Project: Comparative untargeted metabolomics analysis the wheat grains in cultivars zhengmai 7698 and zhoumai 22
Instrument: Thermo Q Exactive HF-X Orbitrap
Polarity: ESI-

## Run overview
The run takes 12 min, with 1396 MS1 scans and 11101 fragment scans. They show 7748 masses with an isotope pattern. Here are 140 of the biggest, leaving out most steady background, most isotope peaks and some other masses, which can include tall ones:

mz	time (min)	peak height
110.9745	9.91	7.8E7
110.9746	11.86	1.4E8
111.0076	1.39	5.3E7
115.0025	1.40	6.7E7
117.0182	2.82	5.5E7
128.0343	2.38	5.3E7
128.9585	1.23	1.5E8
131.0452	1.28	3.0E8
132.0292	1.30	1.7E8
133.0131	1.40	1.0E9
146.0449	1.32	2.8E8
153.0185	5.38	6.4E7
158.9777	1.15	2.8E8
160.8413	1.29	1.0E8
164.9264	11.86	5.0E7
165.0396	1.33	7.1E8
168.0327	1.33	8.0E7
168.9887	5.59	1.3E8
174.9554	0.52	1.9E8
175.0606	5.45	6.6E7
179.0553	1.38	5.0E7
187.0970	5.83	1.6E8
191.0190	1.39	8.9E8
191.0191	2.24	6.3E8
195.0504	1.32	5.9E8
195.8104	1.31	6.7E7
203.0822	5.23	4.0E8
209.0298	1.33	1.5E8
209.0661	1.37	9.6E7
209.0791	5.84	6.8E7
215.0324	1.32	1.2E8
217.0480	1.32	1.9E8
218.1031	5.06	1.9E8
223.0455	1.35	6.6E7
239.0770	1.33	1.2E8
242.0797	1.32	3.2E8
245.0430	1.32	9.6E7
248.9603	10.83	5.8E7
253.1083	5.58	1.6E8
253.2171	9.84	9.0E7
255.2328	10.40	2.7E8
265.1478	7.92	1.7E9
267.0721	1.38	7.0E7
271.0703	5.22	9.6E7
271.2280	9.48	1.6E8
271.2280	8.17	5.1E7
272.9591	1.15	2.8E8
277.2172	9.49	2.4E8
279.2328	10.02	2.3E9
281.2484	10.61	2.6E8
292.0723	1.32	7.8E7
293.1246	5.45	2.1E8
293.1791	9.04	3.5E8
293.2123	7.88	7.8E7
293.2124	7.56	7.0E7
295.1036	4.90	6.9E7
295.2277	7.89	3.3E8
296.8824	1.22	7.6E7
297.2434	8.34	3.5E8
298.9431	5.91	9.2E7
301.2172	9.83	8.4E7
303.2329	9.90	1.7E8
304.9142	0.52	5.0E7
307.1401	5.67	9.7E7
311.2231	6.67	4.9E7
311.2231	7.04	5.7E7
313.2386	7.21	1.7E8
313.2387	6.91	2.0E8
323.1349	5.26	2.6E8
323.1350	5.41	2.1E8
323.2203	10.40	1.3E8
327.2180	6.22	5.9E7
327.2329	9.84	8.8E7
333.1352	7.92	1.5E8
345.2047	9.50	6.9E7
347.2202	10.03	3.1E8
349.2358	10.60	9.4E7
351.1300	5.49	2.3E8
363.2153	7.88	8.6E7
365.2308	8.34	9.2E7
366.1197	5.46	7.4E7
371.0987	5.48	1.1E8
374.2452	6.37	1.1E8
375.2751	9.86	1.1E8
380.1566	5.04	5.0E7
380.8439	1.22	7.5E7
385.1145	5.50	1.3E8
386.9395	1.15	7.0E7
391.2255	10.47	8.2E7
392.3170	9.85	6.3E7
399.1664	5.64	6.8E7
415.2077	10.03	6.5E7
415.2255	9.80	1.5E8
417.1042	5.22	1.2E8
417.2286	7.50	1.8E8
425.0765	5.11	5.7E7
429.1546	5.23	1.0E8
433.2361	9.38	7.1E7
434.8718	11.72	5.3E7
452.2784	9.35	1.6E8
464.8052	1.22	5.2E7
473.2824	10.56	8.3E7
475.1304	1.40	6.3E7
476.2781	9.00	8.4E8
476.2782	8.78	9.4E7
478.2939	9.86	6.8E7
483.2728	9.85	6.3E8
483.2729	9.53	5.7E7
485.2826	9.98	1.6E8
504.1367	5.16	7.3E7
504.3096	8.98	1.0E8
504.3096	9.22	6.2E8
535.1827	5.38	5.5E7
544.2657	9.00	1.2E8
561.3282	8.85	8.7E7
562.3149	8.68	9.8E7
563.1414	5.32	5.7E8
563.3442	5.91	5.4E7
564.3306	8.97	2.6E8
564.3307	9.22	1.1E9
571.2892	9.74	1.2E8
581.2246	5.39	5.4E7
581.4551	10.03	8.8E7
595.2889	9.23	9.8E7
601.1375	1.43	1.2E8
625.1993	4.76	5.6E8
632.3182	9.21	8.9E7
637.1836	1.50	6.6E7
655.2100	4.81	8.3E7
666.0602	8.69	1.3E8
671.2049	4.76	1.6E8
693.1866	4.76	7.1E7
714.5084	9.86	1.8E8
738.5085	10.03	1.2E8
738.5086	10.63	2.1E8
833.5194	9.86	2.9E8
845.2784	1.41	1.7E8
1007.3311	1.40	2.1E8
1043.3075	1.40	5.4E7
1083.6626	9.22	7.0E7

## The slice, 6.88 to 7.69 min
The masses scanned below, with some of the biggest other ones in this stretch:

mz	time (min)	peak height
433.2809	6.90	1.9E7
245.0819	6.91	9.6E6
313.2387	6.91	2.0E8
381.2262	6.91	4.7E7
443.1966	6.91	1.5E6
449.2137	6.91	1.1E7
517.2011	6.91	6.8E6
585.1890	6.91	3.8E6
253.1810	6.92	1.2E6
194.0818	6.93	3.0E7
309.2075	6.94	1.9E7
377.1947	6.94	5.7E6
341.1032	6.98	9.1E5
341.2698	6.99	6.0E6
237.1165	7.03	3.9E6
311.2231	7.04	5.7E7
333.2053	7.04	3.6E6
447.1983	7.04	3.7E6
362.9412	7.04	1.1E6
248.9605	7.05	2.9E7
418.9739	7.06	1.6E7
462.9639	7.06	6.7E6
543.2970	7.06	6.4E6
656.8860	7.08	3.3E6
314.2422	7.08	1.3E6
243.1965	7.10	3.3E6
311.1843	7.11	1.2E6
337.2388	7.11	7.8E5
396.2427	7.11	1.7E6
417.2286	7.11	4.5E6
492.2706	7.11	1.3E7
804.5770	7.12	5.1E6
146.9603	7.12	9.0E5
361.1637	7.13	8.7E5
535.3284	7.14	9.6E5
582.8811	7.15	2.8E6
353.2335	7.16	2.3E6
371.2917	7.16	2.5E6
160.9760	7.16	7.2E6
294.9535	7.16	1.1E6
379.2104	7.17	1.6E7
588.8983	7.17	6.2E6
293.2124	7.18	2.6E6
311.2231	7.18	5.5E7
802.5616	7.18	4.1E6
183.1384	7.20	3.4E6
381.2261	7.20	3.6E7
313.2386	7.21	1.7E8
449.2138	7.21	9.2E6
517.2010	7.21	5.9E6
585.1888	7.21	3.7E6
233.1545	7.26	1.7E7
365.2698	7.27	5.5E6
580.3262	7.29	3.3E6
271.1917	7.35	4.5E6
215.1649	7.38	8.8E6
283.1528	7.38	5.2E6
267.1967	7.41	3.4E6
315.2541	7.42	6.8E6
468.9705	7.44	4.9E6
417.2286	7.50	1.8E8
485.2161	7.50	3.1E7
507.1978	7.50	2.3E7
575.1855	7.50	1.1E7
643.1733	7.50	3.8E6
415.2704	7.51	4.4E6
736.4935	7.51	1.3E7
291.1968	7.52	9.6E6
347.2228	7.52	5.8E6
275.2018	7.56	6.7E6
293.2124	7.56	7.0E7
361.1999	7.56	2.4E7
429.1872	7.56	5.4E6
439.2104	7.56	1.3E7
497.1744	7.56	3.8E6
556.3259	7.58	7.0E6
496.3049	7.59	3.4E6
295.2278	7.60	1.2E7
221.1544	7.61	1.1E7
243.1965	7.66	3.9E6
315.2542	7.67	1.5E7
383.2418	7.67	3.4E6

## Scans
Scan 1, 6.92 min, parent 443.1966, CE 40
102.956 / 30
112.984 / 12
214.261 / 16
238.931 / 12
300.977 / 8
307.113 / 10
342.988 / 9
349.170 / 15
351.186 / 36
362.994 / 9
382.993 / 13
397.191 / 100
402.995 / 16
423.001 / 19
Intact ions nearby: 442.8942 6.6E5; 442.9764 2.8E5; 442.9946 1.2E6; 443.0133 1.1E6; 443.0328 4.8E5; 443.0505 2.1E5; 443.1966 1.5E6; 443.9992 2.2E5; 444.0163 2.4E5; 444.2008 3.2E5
Tentative formulas, best first: C27H27N2O4-, score 0.20. The spectrum may be mixed.

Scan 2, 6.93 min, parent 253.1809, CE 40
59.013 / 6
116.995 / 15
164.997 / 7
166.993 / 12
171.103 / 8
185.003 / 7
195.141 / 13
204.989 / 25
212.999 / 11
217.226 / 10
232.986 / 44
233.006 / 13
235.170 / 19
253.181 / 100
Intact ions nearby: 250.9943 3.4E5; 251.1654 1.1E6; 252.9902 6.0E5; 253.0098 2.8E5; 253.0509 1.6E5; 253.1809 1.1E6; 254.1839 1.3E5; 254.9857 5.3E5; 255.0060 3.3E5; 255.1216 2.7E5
Mass differences fit H2O to 235.170.

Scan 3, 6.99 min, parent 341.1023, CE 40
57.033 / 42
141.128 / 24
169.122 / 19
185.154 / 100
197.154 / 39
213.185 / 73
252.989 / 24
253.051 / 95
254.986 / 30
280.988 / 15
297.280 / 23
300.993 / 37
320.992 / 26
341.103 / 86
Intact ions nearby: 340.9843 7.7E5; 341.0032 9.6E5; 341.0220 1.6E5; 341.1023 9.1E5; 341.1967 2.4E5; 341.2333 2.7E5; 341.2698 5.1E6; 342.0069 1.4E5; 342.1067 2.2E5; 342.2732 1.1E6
No confident match or formula. The spectrum may be mixed.

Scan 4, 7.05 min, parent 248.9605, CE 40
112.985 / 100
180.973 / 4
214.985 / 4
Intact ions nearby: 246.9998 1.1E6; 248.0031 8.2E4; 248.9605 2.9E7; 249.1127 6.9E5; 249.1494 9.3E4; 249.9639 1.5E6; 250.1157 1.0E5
Reads as salt cluster ion (C4O4F6Na-).

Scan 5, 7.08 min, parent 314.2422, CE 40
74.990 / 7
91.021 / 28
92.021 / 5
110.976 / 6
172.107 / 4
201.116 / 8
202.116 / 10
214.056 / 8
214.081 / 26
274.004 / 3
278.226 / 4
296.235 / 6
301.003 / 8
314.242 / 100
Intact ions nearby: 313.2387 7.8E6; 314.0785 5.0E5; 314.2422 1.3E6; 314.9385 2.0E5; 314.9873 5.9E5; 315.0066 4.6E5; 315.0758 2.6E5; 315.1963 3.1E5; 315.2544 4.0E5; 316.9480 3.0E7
Best ion formula, uncertain: C18H33O4-. What was isolated is the M+1 isotope of that ion. The spectrum may be mixed.

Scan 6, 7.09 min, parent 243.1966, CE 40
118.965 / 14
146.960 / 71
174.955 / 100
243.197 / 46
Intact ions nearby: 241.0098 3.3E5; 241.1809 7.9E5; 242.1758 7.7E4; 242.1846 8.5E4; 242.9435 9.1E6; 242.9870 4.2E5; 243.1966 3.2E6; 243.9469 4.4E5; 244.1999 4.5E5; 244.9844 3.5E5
Likely inorganic or metal-containing ion. The spectrum may be mixed.

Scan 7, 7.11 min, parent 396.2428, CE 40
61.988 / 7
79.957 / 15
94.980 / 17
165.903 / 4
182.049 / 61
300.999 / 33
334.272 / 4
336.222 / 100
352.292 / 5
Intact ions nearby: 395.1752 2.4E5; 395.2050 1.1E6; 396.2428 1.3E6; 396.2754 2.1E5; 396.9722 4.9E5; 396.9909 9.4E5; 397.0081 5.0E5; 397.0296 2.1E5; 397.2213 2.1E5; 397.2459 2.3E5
Best ion formula, uncertain: C18H38NO6S-. This ion alone may not settle the call. The spectrum may be mixed.

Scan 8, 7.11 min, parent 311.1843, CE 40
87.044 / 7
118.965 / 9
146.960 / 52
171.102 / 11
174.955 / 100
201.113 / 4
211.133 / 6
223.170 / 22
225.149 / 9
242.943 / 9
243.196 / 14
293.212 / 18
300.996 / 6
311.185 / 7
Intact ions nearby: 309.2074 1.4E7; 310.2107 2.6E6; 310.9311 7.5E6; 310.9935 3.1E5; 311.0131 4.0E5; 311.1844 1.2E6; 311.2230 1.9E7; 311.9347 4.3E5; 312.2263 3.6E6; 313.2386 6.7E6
No annotation. The spectrum may be mixed.

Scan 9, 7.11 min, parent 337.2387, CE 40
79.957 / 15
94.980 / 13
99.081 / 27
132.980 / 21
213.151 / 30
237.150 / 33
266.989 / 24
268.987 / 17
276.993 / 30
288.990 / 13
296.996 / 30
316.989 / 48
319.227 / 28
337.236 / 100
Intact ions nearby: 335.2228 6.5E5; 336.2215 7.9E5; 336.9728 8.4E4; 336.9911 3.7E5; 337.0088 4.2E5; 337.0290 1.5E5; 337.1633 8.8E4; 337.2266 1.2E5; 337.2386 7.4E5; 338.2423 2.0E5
Best ion formula, uncertain: C20H33O4-. This scan alone may not settle the call. The spectrum may be mixed.

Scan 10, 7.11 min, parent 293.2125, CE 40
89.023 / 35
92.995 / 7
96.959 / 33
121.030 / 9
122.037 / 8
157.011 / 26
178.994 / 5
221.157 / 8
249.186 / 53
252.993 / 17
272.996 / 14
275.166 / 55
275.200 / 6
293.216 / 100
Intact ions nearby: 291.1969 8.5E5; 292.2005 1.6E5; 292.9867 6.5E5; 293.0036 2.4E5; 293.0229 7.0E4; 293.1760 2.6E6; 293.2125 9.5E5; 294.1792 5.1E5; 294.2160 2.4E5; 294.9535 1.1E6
C18H29O3-; most likely C18H30O3 as [M-H]-. No structure assigned. The spectrum may be mixed.

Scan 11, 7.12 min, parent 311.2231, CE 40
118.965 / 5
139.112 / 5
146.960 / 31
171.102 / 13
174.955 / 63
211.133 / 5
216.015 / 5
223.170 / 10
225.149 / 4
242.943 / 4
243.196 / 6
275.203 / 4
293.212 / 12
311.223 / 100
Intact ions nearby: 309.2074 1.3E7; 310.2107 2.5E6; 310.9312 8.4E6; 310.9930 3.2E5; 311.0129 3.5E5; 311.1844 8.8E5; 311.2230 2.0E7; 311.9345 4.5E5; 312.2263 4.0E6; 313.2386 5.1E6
No annotation.

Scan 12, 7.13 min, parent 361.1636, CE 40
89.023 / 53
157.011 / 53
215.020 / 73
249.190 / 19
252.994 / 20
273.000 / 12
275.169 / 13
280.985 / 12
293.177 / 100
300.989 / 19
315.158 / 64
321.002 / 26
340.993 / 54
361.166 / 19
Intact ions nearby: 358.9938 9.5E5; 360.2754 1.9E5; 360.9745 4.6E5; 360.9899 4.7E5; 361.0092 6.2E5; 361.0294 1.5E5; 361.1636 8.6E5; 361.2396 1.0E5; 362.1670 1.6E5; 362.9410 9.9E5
Best ion formula, uncertain: C18H26NaO6-. This ion alone may not settle the call. The spectrum may be mixed.

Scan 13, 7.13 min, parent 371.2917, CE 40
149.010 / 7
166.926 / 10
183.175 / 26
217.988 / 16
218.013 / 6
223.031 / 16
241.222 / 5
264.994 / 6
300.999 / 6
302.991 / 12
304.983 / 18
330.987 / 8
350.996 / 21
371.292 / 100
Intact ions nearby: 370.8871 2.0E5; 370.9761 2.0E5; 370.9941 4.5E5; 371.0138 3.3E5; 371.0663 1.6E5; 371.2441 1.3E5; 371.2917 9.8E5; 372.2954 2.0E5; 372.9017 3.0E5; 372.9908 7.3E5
Unknown. The spectrum may be mixed.

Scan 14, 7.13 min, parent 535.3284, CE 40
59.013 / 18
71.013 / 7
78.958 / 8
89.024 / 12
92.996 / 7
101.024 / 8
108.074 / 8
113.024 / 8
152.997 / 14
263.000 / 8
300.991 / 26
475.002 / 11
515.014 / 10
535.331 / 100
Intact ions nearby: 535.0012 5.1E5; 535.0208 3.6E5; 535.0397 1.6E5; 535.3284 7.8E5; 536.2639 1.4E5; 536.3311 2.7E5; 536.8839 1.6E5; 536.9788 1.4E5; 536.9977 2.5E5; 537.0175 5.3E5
No annotation. The spectrum may be mixed.

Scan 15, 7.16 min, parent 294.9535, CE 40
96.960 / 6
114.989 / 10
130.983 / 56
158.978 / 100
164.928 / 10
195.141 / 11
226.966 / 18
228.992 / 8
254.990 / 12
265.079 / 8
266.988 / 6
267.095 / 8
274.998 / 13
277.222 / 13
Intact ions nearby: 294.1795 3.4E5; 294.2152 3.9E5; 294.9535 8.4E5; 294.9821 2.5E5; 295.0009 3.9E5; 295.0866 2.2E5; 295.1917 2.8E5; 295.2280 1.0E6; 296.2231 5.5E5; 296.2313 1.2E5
Likely inorganic or metal-containing ion. The spectrum may be mixed.

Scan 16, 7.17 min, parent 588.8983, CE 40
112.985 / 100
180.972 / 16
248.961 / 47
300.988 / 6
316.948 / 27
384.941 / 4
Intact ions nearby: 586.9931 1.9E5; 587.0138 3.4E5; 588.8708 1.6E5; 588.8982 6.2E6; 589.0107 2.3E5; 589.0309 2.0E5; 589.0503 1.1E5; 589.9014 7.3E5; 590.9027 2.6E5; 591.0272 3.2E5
Likely inorganic or metal-containing ion.

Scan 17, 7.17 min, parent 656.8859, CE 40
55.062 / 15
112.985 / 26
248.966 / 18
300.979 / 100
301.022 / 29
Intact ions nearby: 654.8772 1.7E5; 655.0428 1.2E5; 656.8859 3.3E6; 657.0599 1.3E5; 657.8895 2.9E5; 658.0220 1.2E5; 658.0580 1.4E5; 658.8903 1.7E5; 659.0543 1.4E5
Likely inorganic or metal-containing ion. This scan alone may not settle the call.

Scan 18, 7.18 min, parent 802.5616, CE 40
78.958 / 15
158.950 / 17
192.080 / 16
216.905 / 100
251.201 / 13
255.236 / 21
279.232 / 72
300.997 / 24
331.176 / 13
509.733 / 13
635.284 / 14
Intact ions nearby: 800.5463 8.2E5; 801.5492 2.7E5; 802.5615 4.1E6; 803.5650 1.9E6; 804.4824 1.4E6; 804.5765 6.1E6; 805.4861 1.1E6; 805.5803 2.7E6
The ion is C43H81NO10P-.

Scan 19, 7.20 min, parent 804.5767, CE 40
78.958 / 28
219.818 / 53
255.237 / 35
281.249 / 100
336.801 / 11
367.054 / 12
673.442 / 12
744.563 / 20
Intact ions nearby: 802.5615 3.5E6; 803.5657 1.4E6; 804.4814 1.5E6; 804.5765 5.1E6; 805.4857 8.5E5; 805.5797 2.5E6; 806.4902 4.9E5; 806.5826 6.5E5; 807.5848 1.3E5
The ion is C43H83NO10P-.

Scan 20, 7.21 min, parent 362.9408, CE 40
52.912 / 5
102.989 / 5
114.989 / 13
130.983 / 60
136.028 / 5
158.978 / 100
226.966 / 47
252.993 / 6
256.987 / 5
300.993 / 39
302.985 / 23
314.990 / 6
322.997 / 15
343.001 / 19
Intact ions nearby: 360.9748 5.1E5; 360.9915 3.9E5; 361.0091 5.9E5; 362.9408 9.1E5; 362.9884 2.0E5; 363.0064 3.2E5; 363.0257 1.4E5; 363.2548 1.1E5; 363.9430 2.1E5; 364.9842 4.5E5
Likely inorganic or metal-containing ion.

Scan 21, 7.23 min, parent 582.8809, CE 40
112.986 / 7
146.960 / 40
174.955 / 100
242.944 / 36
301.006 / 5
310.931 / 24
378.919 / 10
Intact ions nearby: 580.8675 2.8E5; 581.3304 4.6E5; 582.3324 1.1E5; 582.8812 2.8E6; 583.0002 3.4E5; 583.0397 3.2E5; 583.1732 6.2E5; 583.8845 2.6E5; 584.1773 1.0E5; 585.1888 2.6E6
Likely inorganic or metal-containing ion.

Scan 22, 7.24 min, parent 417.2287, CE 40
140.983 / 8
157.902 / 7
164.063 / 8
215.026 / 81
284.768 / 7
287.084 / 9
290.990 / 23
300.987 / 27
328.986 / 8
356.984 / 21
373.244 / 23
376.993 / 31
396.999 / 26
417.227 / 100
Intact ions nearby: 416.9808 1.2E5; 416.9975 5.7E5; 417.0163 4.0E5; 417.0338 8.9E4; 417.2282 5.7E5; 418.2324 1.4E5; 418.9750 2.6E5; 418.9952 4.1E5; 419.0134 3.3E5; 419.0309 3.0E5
The ion is C24H33O6-. This scan alone may not settle the call. Some main peaks are unassigned, so the spectrum may be mixed. The spectrum may be mixed.

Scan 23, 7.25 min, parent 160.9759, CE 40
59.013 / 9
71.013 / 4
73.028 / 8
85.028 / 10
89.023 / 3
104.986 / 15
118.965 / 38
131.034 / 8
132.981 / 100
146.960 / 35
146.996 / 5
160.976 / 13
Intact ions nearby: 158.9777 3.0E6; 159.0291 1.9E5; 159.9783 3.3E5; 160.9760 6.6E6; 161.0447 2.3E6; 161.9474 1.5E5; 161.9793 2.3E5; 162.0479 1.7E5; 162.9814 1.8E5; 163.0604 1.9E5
Mass differences fit CO to 132.981, C2H2O to 118.965.

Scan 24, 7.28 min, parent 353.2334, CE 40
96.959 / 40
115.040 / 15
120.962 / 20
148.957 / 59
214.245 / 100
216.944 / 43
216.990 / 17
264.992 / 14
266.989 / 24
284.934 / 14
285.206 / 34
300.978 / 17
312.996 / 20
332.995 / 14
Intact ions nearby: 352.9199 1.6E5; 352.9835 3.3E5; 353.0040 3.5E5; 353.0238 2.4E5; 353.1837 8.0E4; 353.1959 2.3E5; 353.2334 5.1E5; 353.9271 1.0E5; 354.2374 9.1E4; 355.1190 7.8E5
Best ion formula, uncertain: C20H33O5-. This ion alone may not settle the call. Some main peaks are unassigned, so the spectrum may be mixed. The spectrum may be mixed.

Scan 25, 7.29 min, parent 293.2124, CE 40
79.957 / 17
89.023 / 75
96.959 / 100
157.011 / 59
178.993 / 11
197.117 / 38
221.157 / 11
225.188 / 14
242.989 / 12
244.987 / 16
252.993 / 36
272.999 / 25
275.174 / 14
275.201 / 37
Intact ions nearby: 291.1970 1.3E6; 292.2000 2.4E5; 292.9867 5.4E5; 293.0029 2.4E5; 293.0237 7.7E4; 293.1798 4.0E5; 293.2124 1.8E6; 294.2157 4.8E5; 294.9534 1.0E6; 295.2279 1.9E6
Unassigned.

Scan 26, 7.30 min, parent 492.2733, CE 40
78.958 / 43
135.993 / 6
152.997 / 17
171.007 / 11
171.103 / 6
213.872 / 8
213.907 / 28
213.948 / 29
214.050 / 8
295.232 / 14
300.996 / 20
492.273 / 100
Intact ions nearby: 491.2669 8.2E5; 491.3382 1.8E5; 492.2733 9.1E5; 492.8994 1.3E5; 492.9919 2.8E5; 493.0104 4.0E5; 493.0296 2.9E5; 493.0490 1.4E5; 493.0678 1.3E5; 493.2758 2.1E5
Best ion formula, uncertain: C23H43NO8P-.

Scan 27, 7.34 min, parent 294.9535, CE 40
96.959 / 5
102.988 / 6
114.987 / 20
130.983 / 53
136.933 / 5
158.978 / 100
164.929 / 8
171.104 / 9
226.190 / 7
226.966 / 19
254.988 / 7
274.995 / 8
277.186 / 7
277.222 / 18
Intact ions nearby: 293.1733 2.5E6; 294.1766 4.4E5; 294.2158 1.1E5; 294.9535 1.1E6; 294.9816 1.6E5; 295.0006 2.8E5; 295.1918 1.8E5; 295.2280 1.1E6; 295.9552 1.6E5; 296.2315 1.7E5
Likely inorganic or metal-containing ion. The spectrum may be mixed.

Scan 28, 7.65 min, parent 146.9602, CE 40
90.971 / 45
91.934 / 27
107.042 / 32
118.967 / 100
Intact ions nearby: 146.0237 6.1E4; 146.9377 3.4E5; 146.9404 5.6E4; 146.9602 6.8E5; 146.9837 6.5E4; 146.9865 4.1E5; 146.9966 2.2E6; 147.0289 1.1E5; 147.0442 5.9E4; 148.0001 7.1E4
Likely inorganic or metal-containing ion. The spectrum may be mixed.

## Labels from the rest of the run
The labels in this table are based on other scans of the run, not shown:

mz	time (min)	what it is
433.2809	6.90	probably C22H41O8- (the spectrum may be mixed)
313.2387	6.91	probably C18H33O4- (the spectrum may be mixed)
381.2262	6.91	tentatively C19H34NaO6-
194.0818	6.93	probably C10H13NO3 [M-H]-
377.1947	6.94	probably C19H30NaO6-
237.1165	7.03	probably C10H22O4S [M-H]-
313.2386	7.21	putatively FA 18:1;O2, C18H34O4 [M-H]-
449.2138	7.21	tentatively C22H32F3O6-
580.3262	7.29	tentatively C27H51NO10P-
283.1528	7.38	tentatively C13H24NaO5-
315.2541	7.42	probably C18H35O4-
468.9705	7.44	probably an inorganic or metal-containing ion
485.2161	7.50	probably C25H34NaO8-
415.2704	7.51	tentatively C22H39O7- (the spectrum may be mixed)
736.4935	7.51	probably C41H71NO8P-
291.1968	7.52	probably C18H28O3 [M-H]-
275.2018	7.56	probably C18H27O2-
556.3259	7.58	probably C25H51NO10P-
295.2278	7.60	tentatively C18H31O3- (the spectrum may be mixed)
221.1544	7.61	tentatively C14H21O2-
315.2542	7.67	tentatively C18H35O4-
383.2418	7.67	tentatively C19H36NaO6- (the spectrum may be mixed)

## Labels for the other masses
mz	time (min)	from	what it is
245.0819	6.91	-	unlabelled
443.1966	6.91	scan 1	unlabelled
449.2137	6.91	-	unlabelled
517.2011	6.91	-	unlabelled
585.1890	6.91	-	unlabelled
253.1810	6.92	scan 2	unlabelled
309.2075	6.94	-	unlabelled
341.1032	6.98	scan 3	unlabelled
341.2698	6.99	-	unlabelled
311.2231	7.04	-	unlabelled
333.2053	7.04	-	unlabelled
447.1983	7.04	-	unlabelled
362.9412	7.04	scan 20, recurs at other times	probably an inorganic or metal-containing ion (perhaps background, or a peak's tail)
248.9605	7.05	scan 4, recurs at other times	probably a salt cluster ion (perhaps background, or a peak's tail)
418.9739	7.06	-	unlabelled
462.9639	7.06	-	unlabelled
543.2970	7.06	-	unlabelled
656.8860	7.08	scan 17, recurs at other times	probably an inorganic or metal-containing ion (perhaps background, or a peak's tail)
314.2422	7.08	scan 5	perhaps an isotope peak of C18H33O4-
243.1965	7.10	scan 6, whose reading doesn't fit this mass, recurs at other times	unlabelled (perhaps background, or a peak's tail)
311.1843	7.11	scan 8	unlabelled
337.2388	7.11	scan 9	tentatively C20H33O4- (the spectrum may be mixed)
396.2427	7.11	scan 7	tentatively C18H38NO6S- (the spectrum may be mixed)
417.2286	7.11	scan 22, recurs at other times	probably C24H33O6- (the spectrum may be mixed) (perhaps background, or a peak's tail)
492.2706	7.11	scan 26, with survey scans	probably an isotope peak of 491.2669, and not the ion that its scan alone suggests
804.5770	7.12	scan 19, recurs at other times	probably C43H83NO10P- (perhaps background, or a peak's tail)
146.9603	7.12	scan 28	probably an inorganic or metal-containing ion
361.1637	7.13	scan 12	tentatively C18H26NaO6- (the spectrum may be mixed)
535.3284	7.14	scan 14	unlabelled
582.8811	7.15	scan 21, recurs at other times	probably an inorganic or metal-containing ion (perhaps background, or a peak's tail)
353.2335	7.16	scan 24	tentatively C20H33O5- (the spectrum may be mixed)
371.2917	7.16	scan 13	unlabelled
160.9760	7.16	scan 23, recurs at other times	unlabelled (perhaps background, or a peak's tail)
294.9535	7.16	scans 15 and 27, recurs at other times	probably an inorganic or metal-containing ion (perhaps background, or a peak's tail)
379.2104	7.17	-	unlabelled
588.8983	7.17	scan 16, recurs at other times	probably an inorganic or metal-containing ion (perhaps background, or a peak's tail)
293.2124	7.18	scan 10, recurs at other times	probably C18H30O3 [M-H]- (the spectrum may be mixed) (perhaps background, or a peak's tail)
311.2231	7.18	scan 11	unlabelled
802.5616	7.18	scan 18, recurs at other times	probably C43H81NO10P- (perhaps background, or a peak's tail)
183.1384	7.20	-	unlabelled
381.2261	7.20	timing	probably [M-H+HCOONa]- of the molecule that gives 313.2386 (putatively FA 18:1;O2)
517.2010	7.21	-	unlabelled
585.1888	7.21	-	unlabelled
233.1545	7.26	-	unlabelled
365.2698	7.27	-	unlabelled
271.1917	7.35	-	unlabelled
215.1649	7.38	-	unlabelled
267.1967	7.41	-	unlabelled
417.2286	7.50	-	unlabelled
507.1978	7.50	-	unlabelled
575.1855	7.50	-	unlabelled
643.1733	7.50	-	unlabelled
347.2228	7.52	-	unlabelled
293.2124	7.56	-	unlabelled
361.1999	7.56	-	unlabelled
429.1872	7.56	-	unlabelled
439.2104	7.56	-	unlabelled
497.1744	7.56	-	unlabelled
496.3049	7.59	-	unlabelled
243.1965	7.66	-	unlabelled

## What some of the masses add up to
- At 7.21 min, 2 masses probably come from one molecule, putatively FA 18:1;O2 (C18H34O4): 313.2386 [M-H]- and 381.2261 [M-H+HCOONa]-.